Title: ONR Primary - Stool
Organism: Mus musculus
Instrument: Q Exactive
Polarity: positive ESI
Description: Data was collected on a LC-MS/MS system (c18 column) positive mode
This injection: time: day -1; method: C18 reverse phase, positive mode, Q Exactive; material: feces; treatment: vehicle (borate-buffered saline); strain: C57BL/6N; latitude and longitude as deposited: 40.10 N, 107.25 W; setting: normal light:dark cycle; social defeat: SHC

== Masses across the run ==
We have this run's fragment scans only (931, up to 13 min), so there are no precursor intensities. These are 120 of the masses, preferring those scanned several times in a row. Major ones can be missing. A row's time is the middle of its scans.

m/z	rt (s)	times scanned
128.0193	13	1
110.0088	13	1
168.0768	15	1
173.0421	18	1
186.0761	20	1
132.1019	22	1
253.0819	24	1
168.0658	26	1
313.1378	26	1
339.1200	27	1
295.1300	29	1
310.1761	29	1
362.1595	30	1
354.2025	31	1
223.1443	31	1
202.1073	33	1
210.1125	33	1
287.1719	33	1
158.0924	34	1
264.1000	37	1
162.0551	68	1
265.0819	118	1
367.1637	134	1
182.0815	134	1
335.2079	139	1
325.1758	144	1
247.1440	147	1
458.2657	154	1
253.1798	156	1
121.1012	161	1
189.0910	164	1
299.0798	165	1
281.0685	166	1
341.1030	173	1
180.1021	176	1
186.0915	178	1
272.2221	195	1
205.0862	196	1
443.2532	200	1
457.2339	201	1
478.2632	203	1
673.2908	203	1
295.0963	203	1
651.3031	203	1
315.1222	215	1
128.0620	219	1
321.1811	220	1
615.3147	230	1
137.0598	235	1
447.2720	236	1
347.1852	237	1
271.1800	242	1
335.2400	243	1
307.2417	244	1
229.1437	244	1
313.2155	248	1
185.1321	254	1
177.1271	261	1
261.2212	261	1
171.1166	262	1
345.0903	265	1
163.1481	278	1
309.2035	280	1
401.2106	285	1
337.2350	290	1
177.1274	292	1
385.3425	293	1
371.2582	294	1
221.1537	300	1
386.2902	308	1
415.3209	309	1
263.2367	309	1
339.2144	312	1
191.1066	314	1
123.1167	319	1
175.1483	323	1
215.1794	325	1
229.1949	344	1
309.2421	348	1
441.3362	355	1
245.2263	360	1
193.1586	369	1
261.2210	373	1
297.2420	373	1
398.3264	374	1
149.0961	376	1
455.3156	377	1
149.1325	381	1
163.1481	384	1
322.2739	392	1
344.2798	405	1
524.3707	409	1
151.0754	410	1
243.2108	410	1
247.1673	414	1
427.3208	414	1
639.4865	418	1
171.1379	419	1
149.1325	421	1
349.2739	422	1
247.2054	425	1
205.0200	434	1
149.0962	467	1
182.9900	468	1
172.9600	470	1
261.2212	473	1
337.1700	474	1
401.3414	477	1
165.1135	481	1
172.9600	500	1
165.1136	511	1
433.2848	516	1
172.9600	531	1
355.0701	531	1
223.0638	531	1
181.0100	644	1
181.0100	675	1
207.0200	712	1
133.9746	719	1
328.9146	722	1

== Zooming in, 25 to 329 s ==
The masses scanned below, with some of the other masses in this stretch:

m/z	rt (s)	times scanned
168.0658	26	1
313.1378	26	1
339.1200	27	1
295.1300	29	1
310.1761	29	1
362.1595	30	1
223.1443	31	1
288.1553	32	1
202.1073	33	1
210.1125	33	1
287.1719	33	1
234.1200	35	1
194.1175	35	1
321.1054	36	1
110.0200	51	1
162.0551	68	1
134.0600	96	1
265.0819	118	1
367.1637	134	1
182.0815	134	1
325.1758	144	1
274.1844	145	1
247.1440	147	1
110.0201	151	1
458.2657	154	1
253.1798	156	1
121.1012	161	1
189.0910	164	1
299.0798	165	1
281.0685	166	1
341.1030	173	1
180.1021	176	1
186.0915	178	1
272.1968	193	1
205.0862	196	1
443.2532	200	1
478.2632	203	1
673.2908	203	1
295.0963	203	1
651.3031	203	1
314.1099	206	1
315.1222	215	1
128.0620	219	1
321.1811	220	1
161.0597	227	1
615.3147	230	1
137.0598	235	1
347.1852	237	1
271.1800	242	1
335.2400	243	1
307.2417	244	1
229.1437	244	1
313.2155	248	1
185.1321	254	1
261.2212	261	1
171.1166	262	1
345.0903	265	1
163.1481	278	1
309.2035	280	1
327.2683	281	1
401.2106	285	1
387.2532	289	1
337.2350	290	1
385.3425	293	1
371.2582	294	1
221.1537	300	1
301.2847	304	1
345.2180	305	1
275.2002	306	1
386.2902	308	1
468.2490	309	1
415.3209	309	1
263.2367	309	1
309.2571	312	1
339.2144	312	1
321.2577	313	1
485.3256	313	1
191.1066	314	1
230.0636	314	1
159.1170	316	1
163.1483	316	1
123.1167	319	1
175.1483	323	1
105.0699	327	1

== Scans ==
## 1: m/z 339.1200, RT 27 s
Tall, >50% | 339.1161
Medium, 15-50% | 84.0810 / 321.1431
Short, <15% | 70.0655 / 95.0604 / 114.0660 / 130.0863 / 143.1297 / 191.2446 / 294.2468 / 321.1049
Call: Small ions: 130.0863 C6H12NO2+, 114.0660 C4H8N3O+, 95.0604 C5H7N2+, 84.0810 C5H10N+, 70.0655 C4H8N+.

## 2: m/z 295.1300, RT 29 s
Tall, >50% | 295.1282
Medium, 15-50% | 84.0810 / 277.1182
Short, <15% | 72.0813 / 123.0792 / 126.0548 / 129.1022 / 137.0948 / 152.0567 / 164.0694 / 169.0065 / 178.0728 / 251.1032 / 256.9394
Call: Likely formula C14H18N2O5 ([M+H]+, ion C14H19N2O5+). A better scan would help confirm this. Confidence 0.72.
Annotated peaks: 72.0813 C4H10N+; 84.0810 C5H10N+; 126.0548 C6H8NO2+ (C8H11NO3 lost); 129.1022 C6H13N2O+ (C8H6O4 lost); 251.1032 C12H15N2O4+ (C2H4O lost); 277.1182 C14H17N2O4+ (H2O lost); 295.1282 C14H19N2O5+ (precursor)

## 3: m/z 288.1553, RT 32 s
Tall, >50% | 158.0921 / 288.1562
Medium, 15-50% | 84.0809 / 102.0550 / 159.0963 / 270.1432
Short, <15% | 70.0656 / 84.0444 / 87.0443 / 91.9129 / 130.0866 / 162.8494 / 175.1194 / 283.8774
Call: Best ion formula, uncertain: C12H22N3O5+. Confidence 0.66.
Annotated peaks: 70.0656 C4H8N+; 84.0444 C4H6NO+; 84.0809 C5H10N+; 87.0443 C4H7O2+; 102.0550 C4H8NO2+ (C8H14N2O3 lost); 130.0866 C6H12NO2+ (C6H10N2O3 lost); 158.0921 C6H12N3O2+ (C6H10O3 lost); 288.1562 C12H22N3O5+ (precursor)

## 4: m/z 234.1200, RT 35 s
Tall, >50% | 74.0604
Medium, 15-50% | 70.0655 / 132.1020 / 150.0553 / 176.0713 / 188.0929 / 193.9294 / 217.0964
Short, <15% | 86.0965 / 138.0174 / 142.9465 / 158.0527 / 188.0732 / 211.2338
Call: Small ions: 132.1020 C6H14NO2+, 86.0965 C5H12N+, 74.0604 C3H8NO+, 70.0655 C4H8N+.

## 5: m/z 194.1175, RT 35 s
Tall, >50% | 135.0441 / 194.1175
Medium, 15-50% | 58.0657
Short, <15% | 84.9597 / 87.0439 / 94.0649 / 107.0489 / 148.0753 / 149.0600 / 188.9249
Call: Tentatively (4-carboxyphenyl)methyl-trimethylazanium, C[N+](C)(C)Cc1ccc(C(=O)O)cc1 (C11H16NO2, [M]+). Confidence 0.57.
Chance of each structure for C11H16NO2 [M]+: (4-carboxyphenyl)methyl-trimethylazanium, C[N+](C)(C)Cc1ccc(C(=O)O)cc1, p=0.57; (3-carboxyphenyl)methyl-trimethylazanium, C[N+](C)(C)Cc1cccc(C(=O)O)c1, p=0.06; none of these, p=0.37
Annotated peaks: 58.0657 C3H8N+ (C8H8O2 lost); 107.0489 C7H7O+ (C4H9NO lost); 135.0441 C8H7O2+ (C3H9N lost); 194.1175 C11H16NO2+ (precursor)

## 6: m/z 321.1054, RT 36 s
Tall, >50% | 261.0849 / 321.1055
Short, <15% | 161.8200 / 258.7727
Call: Best ion formula, uncertain: C13H18N2NaO6+. A better scan would help confirm this. Confidence 0.86.
Annotated peaks: 261.0849 C11H14N2NaO4+ (C2H4O2 lost); 321.1055 C13H18N2NaO6+ (precursor)

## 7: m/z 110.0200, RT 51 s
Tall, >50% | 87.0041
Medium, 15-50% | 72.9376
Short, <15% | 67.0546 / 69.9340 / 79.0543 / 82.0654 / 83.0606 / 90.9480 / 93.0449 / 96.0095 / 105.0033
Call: Likely inorganic or metal-containing ion. A better scan would help confirm this. Confidence 0.89.

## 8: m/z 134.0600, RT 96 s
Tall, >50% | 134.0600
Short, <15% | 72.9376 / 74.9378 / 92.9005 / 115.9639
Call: Ion formula C8H8NO+; adduct and structure open.

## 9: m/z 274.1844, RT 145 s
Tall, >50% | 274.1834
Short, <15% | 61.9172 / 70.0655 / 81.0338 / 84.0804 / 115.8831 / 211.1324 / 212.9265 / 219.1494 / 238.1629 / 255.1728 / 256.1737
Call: Best ion formula, uncertain: C13H25N2O4+. What was isolated is the M+1 isotope of that ion.

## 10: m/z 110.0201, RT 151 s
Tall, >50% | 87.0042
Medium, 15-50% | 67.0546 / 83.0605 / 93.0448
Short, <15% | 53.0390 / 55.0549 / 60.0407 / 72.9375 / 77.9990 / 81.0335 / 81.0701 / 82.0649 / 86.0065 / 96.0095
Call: Not annotated.

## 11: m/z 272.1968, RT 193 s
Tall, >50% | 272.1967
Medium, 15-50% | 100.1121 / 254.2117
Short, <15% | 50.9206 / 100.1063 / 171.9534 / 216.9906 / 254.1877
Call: Best ion formula, uncertain: C13H26N3O3+. A better scan would help confirm this.

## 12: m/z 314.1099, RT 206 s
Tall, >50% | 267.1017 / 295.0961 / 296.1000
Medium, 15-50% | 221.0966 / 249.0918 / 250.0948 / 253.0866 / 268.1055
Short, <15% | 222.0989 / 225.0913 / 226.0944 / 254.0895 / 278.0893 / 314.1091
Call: Likely formula C18H16O5 ([M+H]+, ion C18H17O5+). What was isolated is the M+1 isotope of that ion. Confidence 0.72.

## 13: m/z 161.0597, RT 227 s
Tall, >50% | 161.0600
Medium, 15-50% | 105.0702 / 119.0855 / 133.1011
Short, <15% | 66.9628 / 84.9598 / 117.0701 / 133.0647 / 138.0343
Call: Ion formula C10H9O2+; adduct and structure open.

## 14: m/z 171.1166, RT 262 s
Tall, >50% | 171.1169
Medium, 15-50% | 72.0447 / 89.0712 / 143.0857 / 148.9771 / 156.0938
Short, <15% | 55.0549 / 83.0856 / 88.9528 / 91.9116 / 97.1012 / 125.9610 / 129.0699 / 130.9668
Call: Best ion formula, uncertain: C13H15+. A better scan would help confirm this.

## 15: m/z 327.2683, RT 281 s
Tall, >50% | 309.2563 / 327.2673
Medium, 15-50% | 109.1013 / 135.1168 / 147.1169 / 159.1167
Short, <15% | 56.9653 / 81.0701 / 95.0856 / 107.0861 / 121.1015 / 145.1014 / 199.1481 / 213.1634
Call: Ion formula C23H35O+; adduct and structure open. Confidence 1.00.
Chance of each structure for C23H34O [M+H]+: C=C1C=CCC23CCC4C(CCC5CC(O)CCC54C)C2CCC13, p=0.07; C#CC(C)C1CCC2C3CC=C4CC(O)CCC4(C)C3CCC12C, p=0.06; CC1CC(O)CC2CCC3=C4CCC5CCCCC5C4=CCC3C12, p=0.03; none of these, p=0.84
Annotated peaks: 81.0701 C6H9+; 95.0856 C7H11+; 107.0861 C8H11+; 109.1013 C8H13+; 121.1015 C9H13+; 135.1168 C10H15+ (C13H20O lost); 145.1014 C11H13+ (C12H22O lost); 147.1169 C11H15+ (C12H20O lost); 159.1167 C12H15+ (C11H20O lost); 199.1481 C15H19+ (C8H16O lost); 213.1634 C16H21+ (C7H14O lost); 327.2673 C23H35O+ (precursor)

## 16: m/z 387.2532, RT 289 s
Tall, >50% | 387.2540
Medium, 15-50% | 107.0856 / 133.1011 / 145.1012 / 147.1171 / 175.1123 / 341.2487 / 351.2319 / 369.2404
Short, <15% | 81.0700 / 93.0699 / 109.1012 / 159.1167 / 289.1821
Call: Ion formula C24H35O4+; adduct and structure open. Confidence 1.00. Likely class: Steroids and steroid derivatives.
Annotated peaks: 81.0700 C6H9+; 93.0699 C7H9+; 107.0856 C8H11+; 109.1012 C8H13+; 133.1011 C10H13+; 145.1012 C11H13+; 147.1171 C11H15+; 159.1167 C12H15+; 175.1123 C12H15O+; 341.2487 C23H33O2+ (CH2O2 lost); 351.2319 C24H31O2+ (2 H2O lost); 387.2540 C24H35O4+ (precursor)

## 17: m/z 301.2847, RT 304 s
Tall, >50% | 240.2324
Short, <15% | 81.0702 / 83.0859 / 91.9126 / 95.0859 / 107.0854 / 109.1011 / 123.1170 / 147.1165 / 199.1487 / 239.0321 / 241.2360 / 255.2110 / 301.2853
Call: [M+H]+ of C17H36N2O2; probably lauramidopropyl dimethylamine oxide, CCCCCCCCCCCC(=O)NCCC[N+](C)(C)[O-] or a near isomer. Confidence 0.72. Likely class: Fatty Acyls.
Annotated peaks: 81.0702 C6H9+; 109.1011 C8H13+; 123.1170 C9H15+; 240.2324 C15H30NO+ (C2H7NO lost); 301.2853 C17H37N2O2+ (precursor)

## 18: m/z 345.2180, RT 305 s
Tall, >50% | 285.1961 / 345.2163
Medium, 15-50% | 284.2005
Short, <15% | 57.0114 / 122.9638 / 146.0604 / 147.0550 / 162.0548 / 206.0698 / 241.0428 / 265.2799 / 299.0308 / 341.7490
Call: Mass differences fit C2H4O2 to 285.1961. Candidate ion formulas, none certain: C20H29N2O3+ 0.16.

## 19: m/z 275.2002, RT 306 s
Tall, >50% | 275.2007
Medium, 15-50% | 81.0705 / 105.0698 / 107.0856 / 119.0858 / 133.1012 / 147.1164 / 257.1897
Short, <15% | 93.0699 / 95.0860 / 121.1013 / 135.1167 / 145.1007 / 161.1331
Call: Mass differences fit H2O to 257.1897. Small ions: 161.1331 C12H17+, 147.1164 C11H15+, 145.1007 C11H13+, 135.1167 C10H15+, 133.1012 C10H13+, 121.1013 C9H13+, 119.0858 C9H11+, 107.0856 C8H11+, 105.0698 C8H9+, 95.0860 C7H11+, 93.0699 C7H9+, 81.0705 C6H9+.

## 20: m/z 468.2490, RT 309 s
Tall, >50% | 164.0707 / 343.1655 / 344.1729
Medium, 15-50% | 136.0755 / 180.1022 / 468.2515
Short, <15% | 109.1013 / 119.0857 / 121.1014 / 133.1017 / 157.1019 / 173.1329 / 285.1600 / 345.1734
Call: Candidate ion formulas, none certain: C26H34N3O5+ 0.65. Top candidate: [M+H]+ of C26H33N3O5. Assuming C26H34N3O5+: peaks explained: 343.1655 C19H23N2O4+, 285.1600 C17H21N2O2+, 180.1022 C10H14NO2+, 173.1329 C13H17+, 164.0707 C9H10NO2+, 136.0755 C8H10NO+, 119.0857 C9H11+.

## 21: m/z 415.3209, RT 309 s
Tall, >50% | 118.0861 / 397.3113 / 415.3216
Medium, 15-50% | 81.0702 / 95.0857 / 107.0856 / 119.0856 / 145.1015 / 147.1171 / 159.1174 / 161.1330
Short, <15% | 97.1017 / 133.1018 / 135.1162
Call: Ion formula C27H43O3+; adduct and structure open. A better scan would help confirm this. Confidence 0.97.
Annotated peaks: 81.0702 C6H9+; 95.0857 C7H11+; 97.1017 C7H13+; 107.0856 C8H11+; 119.0856 C9H11+; 133.1018 C10H13+; 135.1162 C10H15+; 145.1015 C11H13+; 147.1171 C11H15+; 159.1174 C12H15+; 161.1330 C12H17+; 397.3113 C27H41O2+ (H2O lost); 415.3216 C27H43O3+ (precursor)

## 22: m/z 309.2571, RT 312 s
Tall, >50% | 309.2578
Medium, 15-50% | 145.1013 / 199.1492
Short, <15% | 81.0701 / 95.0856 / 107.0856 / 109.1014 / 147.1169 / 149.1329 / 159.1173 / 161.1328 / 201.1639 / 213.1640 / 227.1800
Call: Ion formula C23H33+; adduct and structure open. A better scan would help confirm this. Confidence 0.93.
Annotated peaks: 81.0701 C6H9+; 95.0856 C7H11+; 107.0856 C8H11+; 109.1014 C8H13+; 145.1013 C11H13+ (C12H20 lost); 147.1169 C11H15+ (C12H18 lost); 149.1329 C11H17+ (C12H16 lost); 159.1173 C12H15+ (C11H18 lost); 161.1328 C12H17+ (C11H16 lost); 199.1492 C15H19+ (C8H14 lost); 201.1639 C15H21+ (C8H12 lost); 213.1640 C16H21+ (C7H12 lost); 227.1800 C17H23+ (C6H10 lost); 309.2578 C23H33+ (precursor)

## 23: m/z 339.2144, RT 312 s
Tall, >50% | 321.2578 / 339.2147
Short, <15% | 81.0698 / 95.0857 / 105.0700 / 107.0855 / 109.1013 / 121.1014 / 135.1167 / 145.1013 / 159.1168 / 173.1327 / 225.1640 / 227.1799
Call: Small ions: 173.1327 C13H17+, 159.1168 C12H15+, 145.1013 C11H13+, 135.1167 C10H15+, 121.1014 C9H13+, 109.1013 C8H13+, 107.0855 C8H11+, 105.0700 C8H9+, 95.0857 C7H11+, 81.0698 C6H9+.

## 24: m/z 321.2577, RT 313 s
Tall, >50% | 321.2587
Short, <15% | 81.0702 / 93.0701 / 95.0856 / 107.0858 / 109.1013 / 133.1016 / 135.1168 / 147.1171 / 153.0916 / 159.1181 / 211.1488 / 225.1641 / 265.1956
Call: Best ion formula, uncertain: C24H33+. A better scan would help confirm this. Confidence 0.84.
Chance of each structure for C24H36O2 [M+H-2H2O]+: CC12CCC(O)CC1=CC(O)C1C2CCC2(C)C(C3=CCCC3)CCC12, p=0.26; CC#CC(C)(O)C1CCC2C3CC=C4CC(O)CCC4(C)C3CCC21C, p=0.05; CC12CCC(C3=CCCC3)CC1=CC(O)C1C2CCC2(C)C(O)CCC12, p=0.05; C=CCC1(O)CC2C3CC=C4CC(O)CCC4(C)C3CCC2(C)C1=CC, p=0.03; none of these, p=0.61
Annotated peaks: 81.0702 C6H9+; 93.0701 C7H9+; 95.0856 C7H11+; 107.0858 C8H11+; 109.1013 C8H13+; 133.1016 C10H13+ (C14H20 lost); 135.1168 C10H15+ (C14H18 lost); 147.1171 C11H15+ (C13H18 lost); 211.1488 C16H19+ (C8H14 lost); 225.1641 C17H21+ (C7H12 lost); 265.1956 C20H25+ (C4H8 lost); 321.2587 C24H33+ (precursor)

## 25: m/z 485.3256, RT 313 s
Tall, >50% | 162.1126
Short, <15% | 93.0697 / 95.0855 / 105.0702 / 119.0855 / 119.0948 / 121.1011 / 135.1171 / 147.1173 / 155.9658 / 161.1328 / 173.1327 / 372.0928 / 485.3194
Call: Ion formula C30H45O5+; adduct and structure open. A better scan would help confirm this. Much of the strong signal is not assigned to this ion.

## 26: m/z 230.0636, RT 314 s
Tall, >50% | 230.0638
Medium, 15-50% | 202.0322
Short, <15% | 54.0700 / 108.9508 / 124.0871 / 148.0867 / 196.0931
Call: Ion formula C13H12NOS+; adduct and structure open. A better scan would help confirm this. Confidence 0.96.
Chance of each structure for C13H11NOS [M+H]+: CCN1C(=O)c2cccc3c(S)ccc1c23 (in silico), p=0.12; none of these, p=0.88
Annotated peaks: 202.0322 C11H8NOS+ (C2H4 lost); 230.0638 C13H12NOS+ (precursor)

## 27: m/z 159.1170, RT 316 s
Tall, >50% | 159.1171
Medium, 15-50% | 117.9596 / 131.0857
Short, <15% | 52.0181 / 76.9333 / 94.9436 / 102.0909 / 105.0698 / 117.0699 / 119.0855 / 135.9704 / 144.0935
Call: Likely formula C12H16O ([M+H-H2O]+, ion C12H15+). A better scan would help confirm this. Confidence 0.73.
Chance of each structure for C12H16O [M+H-H2O]+: 1,6-dimethyl-3,4-dihydro-2H-naphthalen-1-ol, Cc1ccc2c(c1)CCCC2(C)O, p=0.08; 4,6-dimethyl-1,2,3,4-tetrahydronaphthalen-1-ol, Cc1ccc2c(c1)C(C)CCC2O, p=0.08; 2,2,4-trimethyl-1,3-dihydroinden-1-ol, Cc1cccc2c1CC(C)(C)C2O, p=0.04; 2,2,6-trimethyl-1,3-dihydroinden-1-ol, Cc1ccc2c(c1)C(O)C(C)(C)C2, p=0.03; none of these, p=0.77
Annotated peaks: 105.0698 C8H9+ (C4H6 lost); 117.0699 C9H9+ (C3H6 lost); 119.0855 C9H11+ (C3H4 lost); 131.0857 C10H11+ (C2H4 lost); 144.0935 C11H12+•; 159.1171 C12H15+ (precursor)

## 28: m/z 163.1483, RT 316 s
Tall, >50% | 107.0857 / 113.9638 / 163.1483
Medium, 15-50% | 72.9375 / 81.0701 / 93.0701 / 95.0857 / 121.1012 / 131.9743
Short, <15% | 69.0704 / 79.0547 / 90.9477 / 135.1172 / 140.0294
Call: Ion formula C12H19+; adduct and structure open.

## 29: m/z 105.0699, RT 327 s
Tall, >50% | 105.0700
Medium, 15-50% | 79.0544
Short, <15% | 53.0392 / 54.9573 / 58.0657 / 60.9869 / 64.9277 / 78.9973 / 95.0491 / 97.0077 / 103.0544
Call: Best ion formula, uncertain: C8H9+. May be an in-source fragment.

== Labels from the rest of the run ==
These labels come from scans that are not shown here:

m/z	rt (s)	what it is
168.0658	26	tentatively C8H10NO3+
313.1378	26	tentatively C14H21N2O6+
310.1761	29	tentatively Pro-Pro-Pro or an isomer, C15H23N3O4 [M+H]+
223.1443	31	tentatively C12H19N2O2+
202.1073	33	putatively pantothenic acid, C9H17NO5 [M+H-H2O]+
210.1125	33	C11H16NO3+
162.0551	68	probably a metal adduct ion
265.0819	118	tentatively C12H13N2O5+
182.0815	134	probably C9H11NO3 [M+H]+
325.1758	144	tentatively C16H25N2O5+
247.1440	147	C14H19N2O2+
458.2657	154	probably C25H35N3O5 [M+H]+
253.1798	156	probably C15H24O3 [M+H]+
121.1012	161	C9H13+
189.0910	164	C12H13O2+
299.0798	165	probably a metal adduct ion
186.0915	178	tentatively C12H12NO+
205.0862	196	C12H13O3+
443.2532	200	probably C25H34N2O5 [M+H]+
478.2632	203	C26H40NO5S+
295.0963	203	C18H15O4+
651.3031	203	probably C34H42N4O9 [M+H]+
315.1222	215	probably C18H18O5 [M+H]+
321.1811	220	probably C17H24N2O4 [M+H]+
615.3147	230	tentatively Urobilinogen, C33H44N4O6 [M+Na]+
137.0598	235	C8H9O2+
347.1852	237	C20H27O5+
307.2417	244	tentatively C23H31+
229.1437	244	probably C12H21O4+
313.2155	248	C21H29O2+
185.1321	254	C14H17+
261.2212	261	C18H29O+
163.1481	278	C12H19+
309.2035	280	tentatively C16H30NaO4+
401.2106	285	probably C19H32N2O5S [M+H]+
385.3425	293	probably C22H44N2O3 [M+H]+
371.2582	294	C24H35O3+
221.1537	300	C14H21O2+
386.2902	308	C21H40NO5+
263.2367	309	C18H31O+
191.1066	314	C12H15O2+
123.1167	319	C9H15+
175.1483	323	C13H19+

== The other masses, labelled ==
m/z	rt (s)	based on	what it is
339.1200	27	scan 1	unknown
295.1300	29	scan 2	probably C14H18N2O5 [M+H]+
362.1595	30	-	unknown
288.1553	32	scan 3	tentatively C12H22N3O5+
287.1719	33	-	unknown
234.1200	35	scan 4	unknown
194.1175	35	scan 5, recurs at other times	tentatively (4-carboxyphenyl)methyl-trimethylazanium, C11H16NO2 [M]+, usually a lab contaminant (perhaps background, or a peak's tail)
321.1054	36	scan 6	tentatively C13H18N2NaO6+
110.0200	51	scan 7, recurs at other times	probably an inorganic or metal-containing ion (perhaps background, or a peak's tail)
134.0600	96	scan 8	probably C8H8NO+
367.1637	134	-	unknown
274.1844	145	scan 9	perhaps an isotope peak of C13H25N2O4+
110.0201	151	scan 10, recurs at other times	unknown (perhaps background, or a peak's tail)
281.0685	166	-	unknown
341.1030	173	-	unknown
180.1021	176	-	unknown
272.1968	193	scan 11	tentatively C13H26N3O3+
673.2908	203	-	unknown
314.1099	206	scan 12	perhaps an isotope peak of C18H17O5+
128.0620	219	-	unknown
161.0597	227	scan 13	probably C10H9O2+
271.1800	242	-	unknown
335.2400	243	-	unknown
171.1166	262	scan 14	tentatively C13H15+
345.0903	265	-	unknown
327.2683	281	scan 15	C23H35O+
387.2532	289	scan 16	C24H35O4+
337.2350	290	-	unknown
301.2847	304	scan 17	likely lauramidopropyl dimethylamine oxide or an isomer, C17H36N2O2 [M+H]+, usually a lab contaminant
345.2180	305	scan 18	unknown
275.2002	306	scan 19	unknown
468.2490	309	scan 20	unknown
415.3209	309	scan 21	probably C27H43O3+
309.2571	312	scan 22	probably C23H33+
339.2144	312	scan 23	unknown
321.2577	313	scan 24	tentatively C24H33+
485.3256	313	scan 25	probably C30H45O5+ (the spectrum may be mixed)
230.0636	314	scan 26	probably C13H12NOS+
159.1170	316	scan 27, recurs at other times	probably C12H16O [M+H-H2O]+ (perhaps background, or a peak's tail)
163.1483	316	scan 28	probably C12H19+
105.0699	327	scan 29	tentatively C8H9+